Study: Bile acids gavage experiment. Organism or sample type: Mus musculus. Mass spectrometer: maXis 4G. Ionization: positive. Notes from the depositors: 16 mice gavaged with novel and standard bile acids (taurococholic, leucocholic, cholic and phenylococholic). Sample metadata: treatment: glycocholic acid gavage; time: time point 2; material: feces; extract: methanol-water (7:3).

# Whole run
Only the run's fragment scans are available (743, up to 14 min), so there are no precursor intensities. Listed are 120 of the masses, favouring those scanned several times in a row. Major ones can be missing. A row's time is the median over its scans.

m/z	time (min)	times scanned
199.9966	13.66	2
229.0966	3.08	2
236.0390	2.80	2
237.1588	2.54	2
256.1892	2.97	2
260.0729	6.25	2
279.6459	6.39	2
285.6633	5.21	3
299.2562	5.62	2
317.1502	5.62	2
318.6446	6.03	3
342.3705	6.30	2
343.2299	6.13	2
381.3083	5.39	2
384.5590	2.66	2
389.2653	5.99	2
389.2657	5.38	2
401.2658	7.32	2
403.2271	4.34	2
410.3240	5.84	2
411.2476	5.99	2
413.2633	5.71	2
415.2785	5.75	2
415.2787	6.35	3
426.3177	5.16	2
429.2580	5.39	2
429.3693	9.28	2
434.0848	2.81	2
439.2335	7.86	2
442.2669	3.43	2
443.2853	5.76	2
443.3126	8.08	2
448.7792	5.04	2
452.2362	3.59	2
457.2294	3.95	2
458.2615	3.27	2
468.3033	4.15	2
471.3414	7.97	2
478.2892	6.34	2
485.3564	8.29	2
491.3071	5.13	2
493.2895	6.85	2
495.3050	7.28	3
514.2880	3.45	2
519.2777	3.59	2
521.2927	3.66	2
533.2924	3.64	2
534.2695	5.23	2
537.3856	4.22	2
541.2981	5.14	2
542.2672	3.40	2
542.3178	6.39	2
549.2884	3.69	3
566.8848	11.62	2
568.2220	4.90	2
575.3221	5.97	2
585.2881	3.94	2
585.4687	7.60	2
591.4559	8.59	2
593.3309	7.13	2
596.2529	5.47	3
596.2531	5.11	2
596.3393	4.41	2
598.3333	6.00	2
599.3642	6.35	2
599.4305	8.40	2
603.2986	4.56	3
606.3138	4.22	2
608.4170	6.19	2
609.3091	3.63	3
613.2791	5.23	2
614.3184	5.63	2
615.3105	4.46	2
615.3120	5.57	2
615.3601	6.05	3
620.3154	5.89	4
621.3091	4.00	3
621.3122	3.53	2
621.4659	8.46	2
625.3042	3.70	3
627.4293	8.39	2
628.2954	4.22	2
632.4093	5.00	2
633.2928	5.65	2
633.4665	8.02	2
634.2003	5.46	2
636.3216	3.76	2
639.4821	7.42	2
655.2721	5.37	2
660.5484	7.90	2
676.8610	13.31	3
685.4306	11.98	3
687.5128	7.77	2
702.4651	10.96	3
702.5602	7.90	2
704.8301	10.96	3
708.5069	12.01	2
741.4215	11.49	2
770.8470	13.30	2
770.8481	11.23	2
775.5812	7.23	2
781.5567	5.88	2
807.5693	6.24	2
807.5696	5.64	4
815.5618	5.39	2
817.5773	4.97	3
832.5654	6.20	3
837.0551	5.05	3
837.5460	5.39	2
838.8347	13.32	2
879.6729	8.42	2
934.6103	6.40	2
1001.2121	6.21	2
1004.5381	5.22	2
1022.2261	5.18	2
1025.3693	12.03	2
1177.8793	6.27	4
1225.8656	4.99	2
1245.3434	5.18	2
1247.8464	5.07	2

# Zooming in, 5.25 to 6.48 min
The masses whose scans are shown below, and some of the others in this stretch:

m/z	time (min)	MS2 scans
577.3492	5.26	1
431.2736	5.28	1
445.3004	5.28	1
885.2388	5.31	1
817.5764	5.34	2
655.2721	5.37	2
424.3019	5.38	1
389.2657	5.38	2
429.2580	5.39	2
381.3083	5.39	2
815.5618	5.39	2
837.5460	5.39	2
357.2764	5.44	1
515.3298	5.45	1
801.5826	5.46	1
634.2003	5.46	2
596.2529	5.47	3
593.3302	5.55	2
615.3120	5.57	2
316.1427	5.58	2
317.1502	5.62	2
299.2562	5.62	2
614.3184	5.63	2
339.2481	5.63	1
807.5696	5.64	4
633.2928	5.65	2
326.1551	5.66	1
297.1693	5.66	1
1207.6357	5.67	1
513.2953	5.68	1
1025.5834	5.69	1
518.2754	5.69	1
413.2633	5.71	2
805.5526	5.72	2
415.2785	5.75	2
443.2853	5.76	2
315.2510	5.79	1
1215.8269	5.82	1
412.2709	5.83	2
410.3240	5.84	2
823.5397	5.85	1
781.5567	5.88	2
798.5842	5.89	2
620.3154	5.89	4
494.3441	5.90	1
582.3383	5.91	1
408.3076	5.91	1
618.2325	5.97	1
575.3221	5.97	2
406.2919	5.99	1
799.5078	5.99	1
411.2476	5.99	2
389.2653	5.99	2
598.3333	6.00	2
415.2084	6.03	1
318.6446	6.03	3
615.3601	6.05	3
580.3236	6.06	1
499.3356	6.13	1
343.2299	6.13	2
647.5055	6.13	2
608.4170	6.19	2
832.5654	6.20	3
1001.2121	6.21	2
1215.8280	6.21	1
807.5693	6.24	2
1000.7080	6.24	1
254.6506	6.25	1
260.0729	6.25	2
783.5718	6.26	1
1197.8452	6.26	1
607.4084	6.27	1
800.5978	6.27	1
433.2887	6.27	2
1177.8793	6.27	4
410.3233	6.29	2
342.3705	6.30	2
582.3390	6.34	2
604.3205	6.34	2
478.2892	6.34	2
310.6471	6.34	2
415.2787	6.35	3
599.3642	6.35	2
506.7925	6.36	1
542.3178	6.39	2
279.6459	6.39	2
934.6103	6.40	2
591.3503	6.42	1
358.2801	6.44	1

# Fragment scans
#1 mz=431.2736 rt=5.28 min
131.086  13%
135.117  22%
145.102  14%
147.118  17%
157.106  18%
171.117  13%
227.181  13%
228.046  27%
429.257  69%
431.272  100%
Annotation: Fragments with one fitting formula: 171.117 C13H15+, 145.102 C11H13+, 135.117 C10H15+, 131.086 C10H11+.

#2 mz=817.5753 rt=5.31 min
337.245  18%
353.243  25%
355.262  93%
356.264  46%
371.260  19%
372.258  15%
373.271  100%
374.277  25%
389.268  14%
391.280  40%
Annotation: Composition C48H81O10+; not identified further.
Peak assignments:
  355.262 C24H35O2+
  371.260 C24H35O3+
  373.271 C24H37O3+
  389.268 C24H37O4+

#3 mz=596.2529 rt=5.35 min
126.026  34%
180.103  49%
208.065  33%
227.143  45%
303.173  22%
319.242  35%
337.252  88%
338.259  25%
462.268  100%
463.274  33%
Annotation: [M+H]+ of C26H45NO10S2; a weak lead is 3-Sulfocholyltaurine, CC(CCC(=O)NCCS(=O)(=O)O)C1CCC2C3C(O)CC4CC(OS(=O)(=O)O)CCC4(C)C3CC(O)C12C or something close to it. Likely class: Steroids and steroid derivatives.
Ranked candidates for C26H45NO10S2 [M+H]+:
  34% 3-Sulfocholyltaurine, CC(CCC(=O)NCCS(=O)(=O)O)C1CCC2C3C(O)CC4CC(OS(=O)(=O)O)CCC4(C)C3CC(O)C12C
  6% CC(CCC(=O)NCCS(=O)(=O)O)C1CCC2C3C(OS(=O)(=O)O)CC4CC(O)CCC4(C)C3CC(O)C12C
  60% none of these
Peak assignments:
  180.103 C10H14NO2+
  208.065 C7H14NO4S+
  227.143 C16H19O+
  303.173 C22H23O+
  319.242 C24H31+
  337.252 C24H33O+
  338.259 C24H34O+•

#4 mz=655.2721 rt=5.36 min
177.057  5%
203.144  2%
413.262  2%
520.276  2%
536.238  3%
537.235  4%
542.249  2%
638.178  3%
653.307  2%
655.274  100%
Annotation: Tentative composition C36H39N4O8+. A better scan would help confirm this.
Peak assignments:
  177.057 C13H7N+•
  203.144 C14H19O+
  413.262 C28H33N2O+
  520.276 C34H36N2O3+•
  536.238 C29H34N3O7+
  537.235 C28H33N4O7+
  655.274 precursor

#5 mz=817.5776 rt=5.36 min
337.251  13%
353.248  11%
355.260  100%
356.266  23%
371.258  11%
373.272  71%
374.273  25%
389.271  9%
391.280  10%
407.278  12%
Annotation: Composition C48H81O10+; not identified further.

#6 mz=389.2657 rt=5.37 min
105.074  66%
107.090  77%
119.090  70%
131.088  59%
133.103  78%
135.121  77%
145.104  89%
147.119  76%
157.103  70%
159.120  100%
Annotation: Composition C24H37O4+; not identified further. A better scan would help confirm this. Much of the strong signal is not assigned to this ion.

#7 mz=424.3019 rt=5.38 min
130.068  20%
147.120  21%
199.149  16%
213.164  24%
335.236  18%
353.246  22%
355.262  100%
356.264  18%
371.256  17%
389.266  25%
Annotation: Composition C24H42NO5+; not identified further. A better scan would help confirm this.

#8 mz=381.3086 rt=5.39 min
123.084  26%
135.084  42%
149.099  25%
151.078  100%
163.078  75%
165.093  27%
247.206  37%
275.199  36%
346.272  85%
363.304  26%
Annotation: Unassigned.

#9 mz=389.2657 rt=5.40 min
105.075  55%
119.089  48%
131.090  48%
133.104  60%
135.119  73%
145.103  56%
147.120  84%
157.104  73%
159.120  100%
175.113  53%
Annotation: Composition C24H37O4+; not identified further. A better scan would help confirm this. Much of the strong signal is not assigned to this ion.

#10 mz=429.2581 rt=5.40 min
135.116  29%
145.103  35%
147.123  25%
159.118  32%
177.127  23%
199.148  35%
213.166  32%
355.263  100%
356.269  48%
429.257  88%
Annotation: Precursor loses C2H2O3 to 355.263. Fragments with one fitting formula: 159.118 C12H15+.

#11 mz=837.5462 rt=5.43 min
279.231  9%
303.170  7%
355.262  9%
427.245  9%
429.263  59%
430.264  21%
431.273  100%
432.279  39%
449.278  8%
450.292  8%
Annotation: Tentative composition C50H77O10+.
Peak assignments:
  279.231 C18H31O2+
  355.262 C24H35O2+
  427.245 C33H31+
  429.263 C26H37O5+
  430.264 C33H34+•
  431.273 C33H35+
  449.278 C22H41O9+

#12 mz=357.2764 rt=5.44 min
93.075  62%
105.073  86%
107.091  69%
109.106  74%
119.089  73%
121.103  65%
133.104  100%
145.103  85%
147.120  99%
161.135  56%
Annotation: Composition C24H37O2+; not identified further. Much of the strong signal is not assigned to this ion.

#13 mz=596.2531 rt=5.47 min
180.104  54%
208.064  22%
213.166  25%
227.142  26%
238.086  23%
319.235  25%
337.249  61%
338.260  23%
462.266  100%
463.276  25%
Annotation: [M+H]+ of C26H45NO10S2; a weak lead is 3-Sulfocholyltaurine, CC(CCC(=O)NCCS(=O)(=O)O)C1CCC2C3C(O)CC4CC(OS(=O)(=O)O)CCC4(C)C3CC(O)C12C or something close to it. Likely class: Steroids and steroid derivatives.
Ranked candidates for C26H45NO10S2 [M+H]+:
  35% 3-Sulfocholyltaurine, CC(CCC(=O)NCCS(=O)(=O)O)C1CCC2C3C(O)CC4CC(OS(=O)(=O)O)CCC4(C)C3CC(O)C12C
  5% CC(CCC(=O)NCCS(=O)(=O)O)C1CCC2C3C(OS(=O)(=O)O)CC4CC(O)CCC4(C)C3CC(O)C12C
  3% CC(CCC(=O)NCCS(=O)(=O)O)C1CCC2C3C(O)CC4CC(O)CCC4(C)C3CC(OS(=O)(=O)O)C12C (in silico)
  57% none of these
Peak assignments:
  180.104 C7H18NO2S+
  208.064 C7H14NO4S+
  213.166 C13H25S+
  227.142 C16H19O+
  238.086 C15H12NO2+
  338.260 C24H34O+•
  463.276 C23H43O7S+

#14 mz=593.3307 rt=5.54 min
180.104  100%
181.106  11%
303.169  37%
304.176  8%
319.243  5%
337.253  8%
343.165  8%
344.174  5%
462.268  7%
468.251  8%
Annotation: Ion C33H45N4O6+, likely [M+H]+ of C33H44N4O6; structure open. Likely class: Tetrapyrroles and derivatives. A better scan would help confirm this.
Ranked candidates for C33H44N4O6 [M+H]+:
  38% Urobilinogen, CCC1=C(C)C(Cc2[nH]c(Cc3[nH]c(CC4NC(=O)C(C)=C4CC)c(C)c3CCC(=O)O)c(CCC(=O)O)c2C)NC1=O
  3% CCC1=C(C)C(Cc2[nH]c(Cc3[nH]c(CC4NC(=O)C(CC)=C4C)c(C)c3CCC(=O)O)c(CCC(=O)O)c2C)NC1=O
  3% CCC1=C(C)C(Cc2[nH]c(Cc3[nH]c(C=C4NC(=O)C(C)C4CC)c(C)c3CCC(=O)O)c(CCC(=O)O)c2C)NC1=O
  56% none of these
Peak assignments:
  180.104 C10H14NO2+
  303.169 C17H23N2O3+
  304.176 C14H26NO6+
  319.243 C24H31+
  337.253 C24H33O+
  343.165 C19H23N2O4+

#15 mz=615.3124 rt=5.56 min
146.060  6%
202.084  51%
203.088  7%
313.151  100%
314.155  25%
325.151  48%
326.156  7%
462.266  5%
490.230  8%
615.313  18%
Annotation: Elutes with scan 14, and the two masses fit one molecule, C33H44N4O6, as [M+H]+ there and [M+Na]+ here. Likely Urobilinogen, CCC1=C(C)C(Cc2[nH]c(Cc3[nH]c(CC4NC(=O)C(C)=C4CC)c(C)c3CCC(=O)O)c(CCC(=O)O)c2C)NC1=O (C33H44N4O6, [M+Na]+). Likely class: Tetrapyrroles and derivatives.
Ranked candidates for C33H44N4O6 [M+Na]+:
  71% Urobilinogen, CCC1=C(C)C(Cc2[nH]c(Cc3[nH]c(CC4NC(=O)C(C)=C4CC)c(C)c3CCC(=O)O)c(CCC(=O)O)c2C)NC1=O
  8% CCC1=C(C)C(Cc2[nH]c(Cc3[nH]c(CC4NC(=O)C(CC)=C4C)c(C)c3CCC(=O)O)c(CCC(=O)O)c2C)NC1=O
  21% none of these
Peak assignments:
  146.060 C9H8NO+
  202.084 C10H13NNaO2+
  462.266 C29H36NO4+
  490.230 C26H33N3NaO5+
  615.313 precursor

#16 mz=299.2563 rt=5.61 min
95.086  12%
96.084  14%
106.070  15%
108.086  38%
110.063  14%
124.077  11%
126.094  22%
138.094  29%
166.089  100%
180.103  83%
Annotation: Fragments with one fitting formula: 95.086 C7H11+.

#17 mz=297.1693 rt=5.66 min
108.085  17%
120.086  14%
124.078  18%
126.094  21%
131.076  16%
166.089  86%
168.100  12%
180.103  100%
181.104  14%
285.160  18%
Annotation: Tentative composition C16H25O5+. The call may need more than this one scan. Much of the strong signal is not assigned to this ion.

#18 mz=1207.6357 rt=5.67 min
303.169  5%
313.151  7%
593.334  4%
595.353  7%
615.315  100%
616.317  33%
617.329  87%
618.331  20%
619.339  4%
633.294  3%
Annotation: Composition C66H88N8NaO12+; not identified further. Much of the strong signal is not assigned to this ion.

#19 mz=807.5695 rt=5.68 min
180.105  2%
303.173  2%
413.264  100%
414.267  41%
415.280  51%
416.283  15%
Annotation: Composition C48H80NaO8+; not identified further. Likely class: Steroids and steroid derivatives.
Peak assignments:
  413.264 C24H38NaO4+
  415.280 C24H40NaO4+

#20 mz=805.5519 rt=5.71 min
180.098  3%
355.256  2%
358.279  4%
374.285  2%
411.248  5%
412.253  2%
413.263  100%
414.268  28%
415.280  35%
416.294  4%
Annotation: Tentative composition C48H76NaO8+. The selected precursor is its M+2 isotope peak.

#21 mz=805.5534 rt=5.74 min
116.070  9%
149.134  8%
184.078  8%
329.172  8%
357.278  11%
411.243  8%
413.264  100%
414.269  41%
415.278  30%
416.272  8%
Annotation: Fragments with one fitting formula: 149.134 C11H17+, 116.070 C5H10NO2+.

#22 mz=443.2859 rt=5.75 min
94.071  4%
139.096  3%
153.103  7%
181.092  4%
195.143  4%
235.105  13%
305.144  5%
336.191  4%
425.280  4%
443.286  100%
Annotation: Precursor loses H2O to 425.280. Fragments with one fitting formula: 153.103 C8H13N2O+.

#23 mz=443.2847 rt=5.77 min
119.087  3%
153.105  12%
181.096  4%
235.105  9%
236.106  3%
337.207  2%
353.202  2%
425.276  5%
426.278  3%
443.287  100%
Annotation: Precursor loses H2O to 425.276.

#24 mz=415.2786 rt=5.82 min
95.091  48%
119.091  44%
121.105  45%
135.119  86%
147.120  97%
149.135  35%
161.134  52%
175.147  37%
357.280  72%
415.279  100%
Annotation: Unknown.

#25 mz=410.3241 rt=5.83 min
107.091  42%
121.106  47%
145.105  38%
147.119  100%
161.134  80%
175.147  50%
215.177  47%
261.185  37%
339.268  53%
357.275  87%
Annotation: Composition C24H44NO4+; not identified further. Much of the strong signal is not assigned to this ion.

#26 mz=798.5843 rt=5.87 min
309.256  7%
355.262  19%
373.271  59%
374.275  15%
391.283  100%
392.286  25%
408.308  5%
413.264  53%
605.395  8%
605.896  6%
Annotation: Tentative composition C48H80NO8+. Another ion of the same compound would help confirm this.

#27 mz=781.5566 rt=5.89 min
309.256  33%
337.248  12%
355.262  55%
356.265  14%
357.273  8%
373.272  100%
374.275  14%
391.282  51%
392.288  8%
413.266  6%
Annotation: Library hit: 12-Ketolithocholic acid; C24H38O4; [2M+H]+; CC(CCC(=O)O)C1CCC2C3CCC4CC(O)CCC4(C)C3CC(=O)C12C. A positional isomer or stereoisomer could give the same spectrum. Belongs to Lipids and lipid-like molecules / Steroids and steroid derivatives.
Peak assignments:
  309.256 C23H33+
  355.262 C24H35O2+
  373.272 C24H37O3+

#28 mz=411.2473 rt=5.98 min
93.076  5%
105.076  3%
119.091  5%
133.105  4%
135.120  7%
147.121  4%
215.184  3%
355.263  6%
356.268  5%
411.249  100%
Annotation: Tentative composition C24H36NaO4+.

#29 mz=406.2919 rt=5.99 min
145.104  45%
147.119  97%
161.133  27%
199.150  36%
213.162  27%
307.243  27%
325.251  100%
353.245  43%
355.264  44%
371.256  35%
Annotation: Tentative composition C24H40NO4+. Another ion of the same compound would help confirm this.

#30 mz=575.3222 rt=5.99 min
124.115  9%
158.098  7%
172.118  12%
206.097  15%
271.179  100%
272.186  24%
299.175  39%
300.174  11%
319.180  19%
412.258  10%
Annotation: Fragments with one fitting formula: 172.118 C6H14N5O+.

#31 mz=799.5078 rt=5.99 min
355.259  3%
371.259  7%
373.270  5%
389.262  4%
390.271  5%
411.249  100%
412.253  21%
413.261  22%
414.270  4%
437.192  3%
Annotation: Composition C48H72NaO8+; not identified further. Likely class: Steroids and steroid derivatives.
Peak assignments:
  373.270 C22H38NaO3+
  411.249 C24H36NaO4+

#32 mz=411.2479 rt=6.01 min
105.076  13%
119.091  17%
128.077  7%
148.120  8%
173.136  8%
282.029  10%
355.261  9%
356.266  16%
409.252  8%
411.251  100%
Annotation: Tentative composition C24H36NaO4+. A better scan would help confirm this.

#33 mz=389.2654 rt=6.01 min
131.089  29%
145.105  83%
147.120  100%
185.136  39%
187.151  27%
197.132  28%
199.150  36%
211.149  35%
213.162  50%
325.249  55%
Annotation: Composition C24H37O4+; not identified further. A better scan would help confirm this. Much of the strong signal is not assigned to this ion.

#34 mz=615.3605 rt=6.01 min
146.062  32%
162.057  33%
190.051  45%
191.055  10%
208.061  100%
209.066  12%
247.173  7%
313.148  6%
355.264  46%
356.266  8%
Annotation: Tentative composition C34H51N2O8+. Likely class: Steroids and steroid derivatives.
Peak assignments:
  190.051 C10H8NO3+
  208.061 C10H10NO4+
  355.264 C24H35O2+

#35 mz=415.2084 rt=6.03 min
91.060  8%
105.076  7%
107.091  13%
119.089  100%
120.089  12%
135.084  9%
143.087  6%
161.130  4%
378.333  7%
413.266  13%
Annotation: Ion C24H31O6+, likely [M+H]+ of C24H30O6; structure open. Much of the strong signal is not assigned to this ion.

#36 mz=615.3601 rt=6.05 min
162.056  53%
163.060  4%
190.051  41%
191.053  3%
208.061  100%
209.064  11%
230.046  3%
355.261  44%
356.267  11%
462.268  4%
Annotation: Tentative composition C34H51N2O8+. Likely class: Steroids and steroid derivatives.
Peak assignments:
  162.056 C9H8NO2+
  190.051 C10H8NO3+
  208.061 C10H10NO4+

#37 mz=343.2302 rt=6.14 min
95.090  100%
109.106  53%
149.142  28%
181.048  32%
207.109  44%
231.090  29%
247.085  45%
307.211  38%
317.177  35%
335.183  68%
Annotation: Precursor loses 2 H2O to 307.211.

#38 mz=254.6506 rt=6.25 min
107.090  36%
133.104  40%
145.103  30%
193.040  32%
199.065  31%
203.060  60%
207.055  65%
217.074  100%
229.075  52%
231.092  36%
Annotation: Unknown.

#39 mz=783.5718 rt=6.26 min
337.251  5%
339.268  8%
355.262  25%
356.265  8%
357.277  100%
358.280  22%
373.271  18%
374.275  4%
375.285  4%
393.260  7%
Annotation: [M+H]+ of C48H78O8; a weak lead is CC(CCC(=O)O)C1CCC2C3C(O)CC4CC(OC(=O)CCC(C)C5CCC6C7C(O)CC8CC(O)CCC8(C)C7CC(O)C56C)CCC4(C)C3CCC12C or something close to it.
Ranked candidates for C48H78O8 [M+H]+:
  38% CC(CCC(=O)O)C1CCC2C3C(O)CC4CC(OC(=O)CCC(C)C5CCC6C7C(O)CC8CC(O)CCC8(C)C7CC(O)C56C)CCC4(C)C3CCC12C
  10% CC(CCC(=O)OC1CCC2(C)C(C1)CC(O)C1C2CC(O)C2(C)C(C(C)CCC(=O)O)CCC12)C1CCC2C3CCC4CC(O)CCC4(C)C3CC(O)C12C
  7% CC(CCC(=O)OC1CCC2(C)C(C1)CC(O)C1C2CC(O)C2(C)C(C(C)CCC(=O)O)CCC12)C1CCC2C3C(O)CC4CC(O)CCC4(C)C3CCC12C
  45% none of these
Peak assignments:
  337.251 C24H33O+
  339.268 C24H35O+
  355.262 C24H35O2+
  357.277 C24H37O2+
  393.260 C30H33+

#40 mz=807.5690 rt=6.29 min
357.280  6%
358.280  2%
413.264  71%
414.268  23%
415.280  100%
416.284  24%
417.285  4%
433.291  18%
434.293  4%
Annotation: Composition C48H80NaO8+; not identified further. Likely class: Steroids and steroid derivatives.
Peak assignments:
  413.264 C24H38NaO4+
  415.280 C24H40NaO4+

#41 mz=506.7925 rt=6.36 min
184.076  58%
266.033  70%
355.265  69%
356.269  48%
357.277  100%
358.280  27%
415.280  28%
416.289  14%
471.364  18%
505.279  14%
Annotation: No confident match or formula.

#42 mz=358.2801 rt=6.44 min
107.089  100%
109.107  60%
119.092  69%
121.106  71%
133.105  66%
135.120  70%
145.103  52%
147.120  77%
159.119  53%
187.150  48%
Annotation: No annotation.

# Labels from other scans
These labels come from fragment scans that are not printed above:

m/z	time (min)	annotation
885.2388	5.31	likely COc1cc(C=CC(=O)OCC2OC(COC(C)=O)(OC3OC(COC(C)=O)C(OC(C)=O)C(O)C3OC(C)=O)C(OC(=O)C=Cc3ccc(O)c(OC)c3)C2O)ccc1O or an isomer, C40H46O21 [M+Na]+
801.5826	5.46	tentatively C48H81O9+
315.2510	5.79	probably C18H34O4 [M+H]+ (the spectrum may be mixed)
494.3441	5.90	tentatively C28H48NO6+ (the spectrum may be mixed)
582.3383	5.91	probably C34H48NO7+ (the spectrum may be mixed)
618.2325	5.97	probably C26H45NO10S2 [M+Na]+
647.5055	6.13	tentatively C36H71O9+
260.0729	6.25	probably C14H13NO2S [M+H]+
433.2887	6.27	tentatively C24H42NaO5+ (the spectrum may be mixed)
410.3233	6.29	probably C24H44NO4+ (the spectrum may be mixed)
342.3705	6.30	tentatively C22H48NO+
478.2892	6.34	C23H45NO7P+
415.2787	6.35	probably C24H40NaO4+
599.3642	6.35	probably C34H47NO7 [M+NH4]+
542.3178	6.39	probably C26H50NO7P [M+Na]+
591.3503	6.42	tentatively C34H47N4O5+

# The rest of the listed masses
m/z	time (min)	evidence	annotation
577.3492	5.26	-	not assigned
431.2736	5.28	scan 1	not assigned
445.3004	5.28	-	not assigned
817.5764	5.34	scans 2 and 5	C48H81O10+
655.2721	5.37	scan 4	tentatively C36H39N4O8+
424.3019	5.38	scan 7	probably C24H42NO5+
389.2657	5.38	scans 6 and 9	probably C24H37O4+ (the spectrum may be mixed)
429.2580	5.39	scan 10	not assigned
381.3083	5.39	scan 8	not assigned
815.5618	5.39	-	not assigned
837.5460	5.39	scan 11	tentatively C50H77O10+
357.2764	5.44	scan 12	probably C24H37O2+ (the spectrum may be mixed)
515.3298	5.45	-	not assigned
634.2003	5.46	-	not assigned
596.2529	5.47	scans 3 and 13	tentatively 3-Sulfocholyltaurine or an isomer, C26H45NO10S2 [M+H]+
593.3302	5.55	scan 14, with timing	probably [M+H]+ of the molecule that gives 615.3120 (likely Urobilinogen)
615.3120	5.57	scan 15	likely Urobilinogen, C33H44N4O6 [M+Na]+
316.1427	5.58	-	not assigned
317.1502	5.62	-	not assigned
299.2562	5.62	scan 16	not assigned
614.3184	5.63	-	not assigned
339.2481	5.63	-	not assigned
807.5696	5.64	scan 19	C48H80NaO8+
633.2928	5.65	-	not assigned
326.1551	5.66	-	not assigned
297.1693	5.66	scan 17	tentatively C16H25O5+ (the spectrum may be mixed)
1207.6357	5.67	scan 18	probably C66H88N8NaO12+ (the spectrum may be mixed)
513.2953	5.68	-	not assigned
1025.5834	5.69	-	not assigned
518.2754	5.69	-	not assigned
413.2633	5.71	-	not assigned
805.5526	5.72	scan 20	perhaps an isotope peak of C48H76NaO8+
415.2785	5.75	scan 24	not assigned
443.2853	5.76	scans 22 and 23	not assigned
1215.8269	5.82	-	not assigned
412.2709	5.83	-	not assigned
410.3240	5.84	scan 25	probably C24H44NO4+ (the spectrum may be mixed)
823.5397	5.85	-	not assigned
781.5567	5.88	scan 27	putatively 12-Ketolithocholic acid, C24H38O4 [2M+H]+
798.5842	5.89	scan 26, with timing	probably [2M+NH4]+ of the molecule that gives 781.5567 (putatively 12-Ketolithocholic acid)
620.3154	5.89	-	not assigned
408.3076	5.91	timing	probably [M+NH4]+ of the molecule that gives 781.5567 (putatively 12-Ketolithocholic acid)
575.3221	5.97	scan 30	not assigned
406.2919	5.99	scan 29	tentatively C24H40NO4+
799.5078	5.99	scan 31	C48H72NaO8+
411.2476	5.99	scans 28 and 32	tentatively C24H36NaO4+
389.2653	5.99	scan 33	probably C24H37O4+ (the spectrum may be mixed)
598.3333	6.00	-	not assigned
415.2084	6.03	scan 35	probably C24H30O6 [M+H]+ (the spectrum may be mixed)
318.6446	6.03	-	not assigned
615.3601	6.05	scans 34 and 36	tentatively C34H51N2O8+
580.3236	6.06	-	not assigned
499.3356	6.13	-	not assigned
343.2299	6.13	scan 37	not assigned
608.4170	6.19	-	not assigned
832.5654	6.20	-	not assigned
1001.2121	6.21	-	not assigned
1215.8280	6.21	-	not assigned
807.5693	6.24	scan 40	C48H80NaO8+
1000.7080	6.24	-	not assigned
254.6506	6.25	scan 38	not assigned
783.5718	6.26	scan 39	tentatively CC(CCC(=O)O)C1CCC2C3C(O)CC4CC(OC(=O)CCC(C)C5CCC6C7C(O)CC8CC(O)CCC8(C)C7CC(O)C56C)CCC4(C)C3CCC12C or an isomer, C48H78O8 [M+H]+
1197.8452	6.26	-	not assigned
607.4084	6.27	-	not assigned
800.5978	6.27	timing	probably [M+NH4]+ of the molecule that gives 783.5718 (C48H78O8)
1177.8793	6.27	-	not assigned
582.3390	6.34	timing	probably [M+H]+ of the molecule that gives 599.3642 (C34H47NO7)
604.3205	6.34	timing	probably [M+Na]+ of the molecule that gives 599.3642 (C34H47NO7)
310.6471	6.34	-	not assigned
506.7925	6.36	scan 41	not assigned
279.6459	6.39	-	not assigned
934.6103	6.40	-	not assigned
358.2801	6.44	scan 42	not assigned

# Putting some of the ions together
- At 5.57 min, 2 masses probably come from one molecule, likely Urobilinogen (C33H44N4O6): 615.3120 [M+Na]+ and 593.3302 [M+H]+.
- At 5.88 min, 3 masses probably come from one molecule, putatively 12-Ketolithocholic acid (C24H38O4): 781.5567 [2M+H]+, 408.3076 [M+NH4]+ and 798.5842 [2M+NH4]+.
- At 6.26 min, 2 masses probably come from one molecule, tentatively CC(CCC(=O)O)C1CCC2C3C(O)CC4CC(OC(=O)CCC(C)C5CCC6C7C(O)CC8CC(O)CCC8(C)C7CC(O)C56C)CCC4(C)C3CCC12C or an isomer (C48H78O8): 783.5718 [M+H]+ and 800.5978 [M+NH4]+.
- At 6.35 min, 3 masses probably come from one molecule, C34H47NO7: 599.3642 [M+NH4]+, 582.3390 [M+H]+ and 604.3205 [M+Na]+.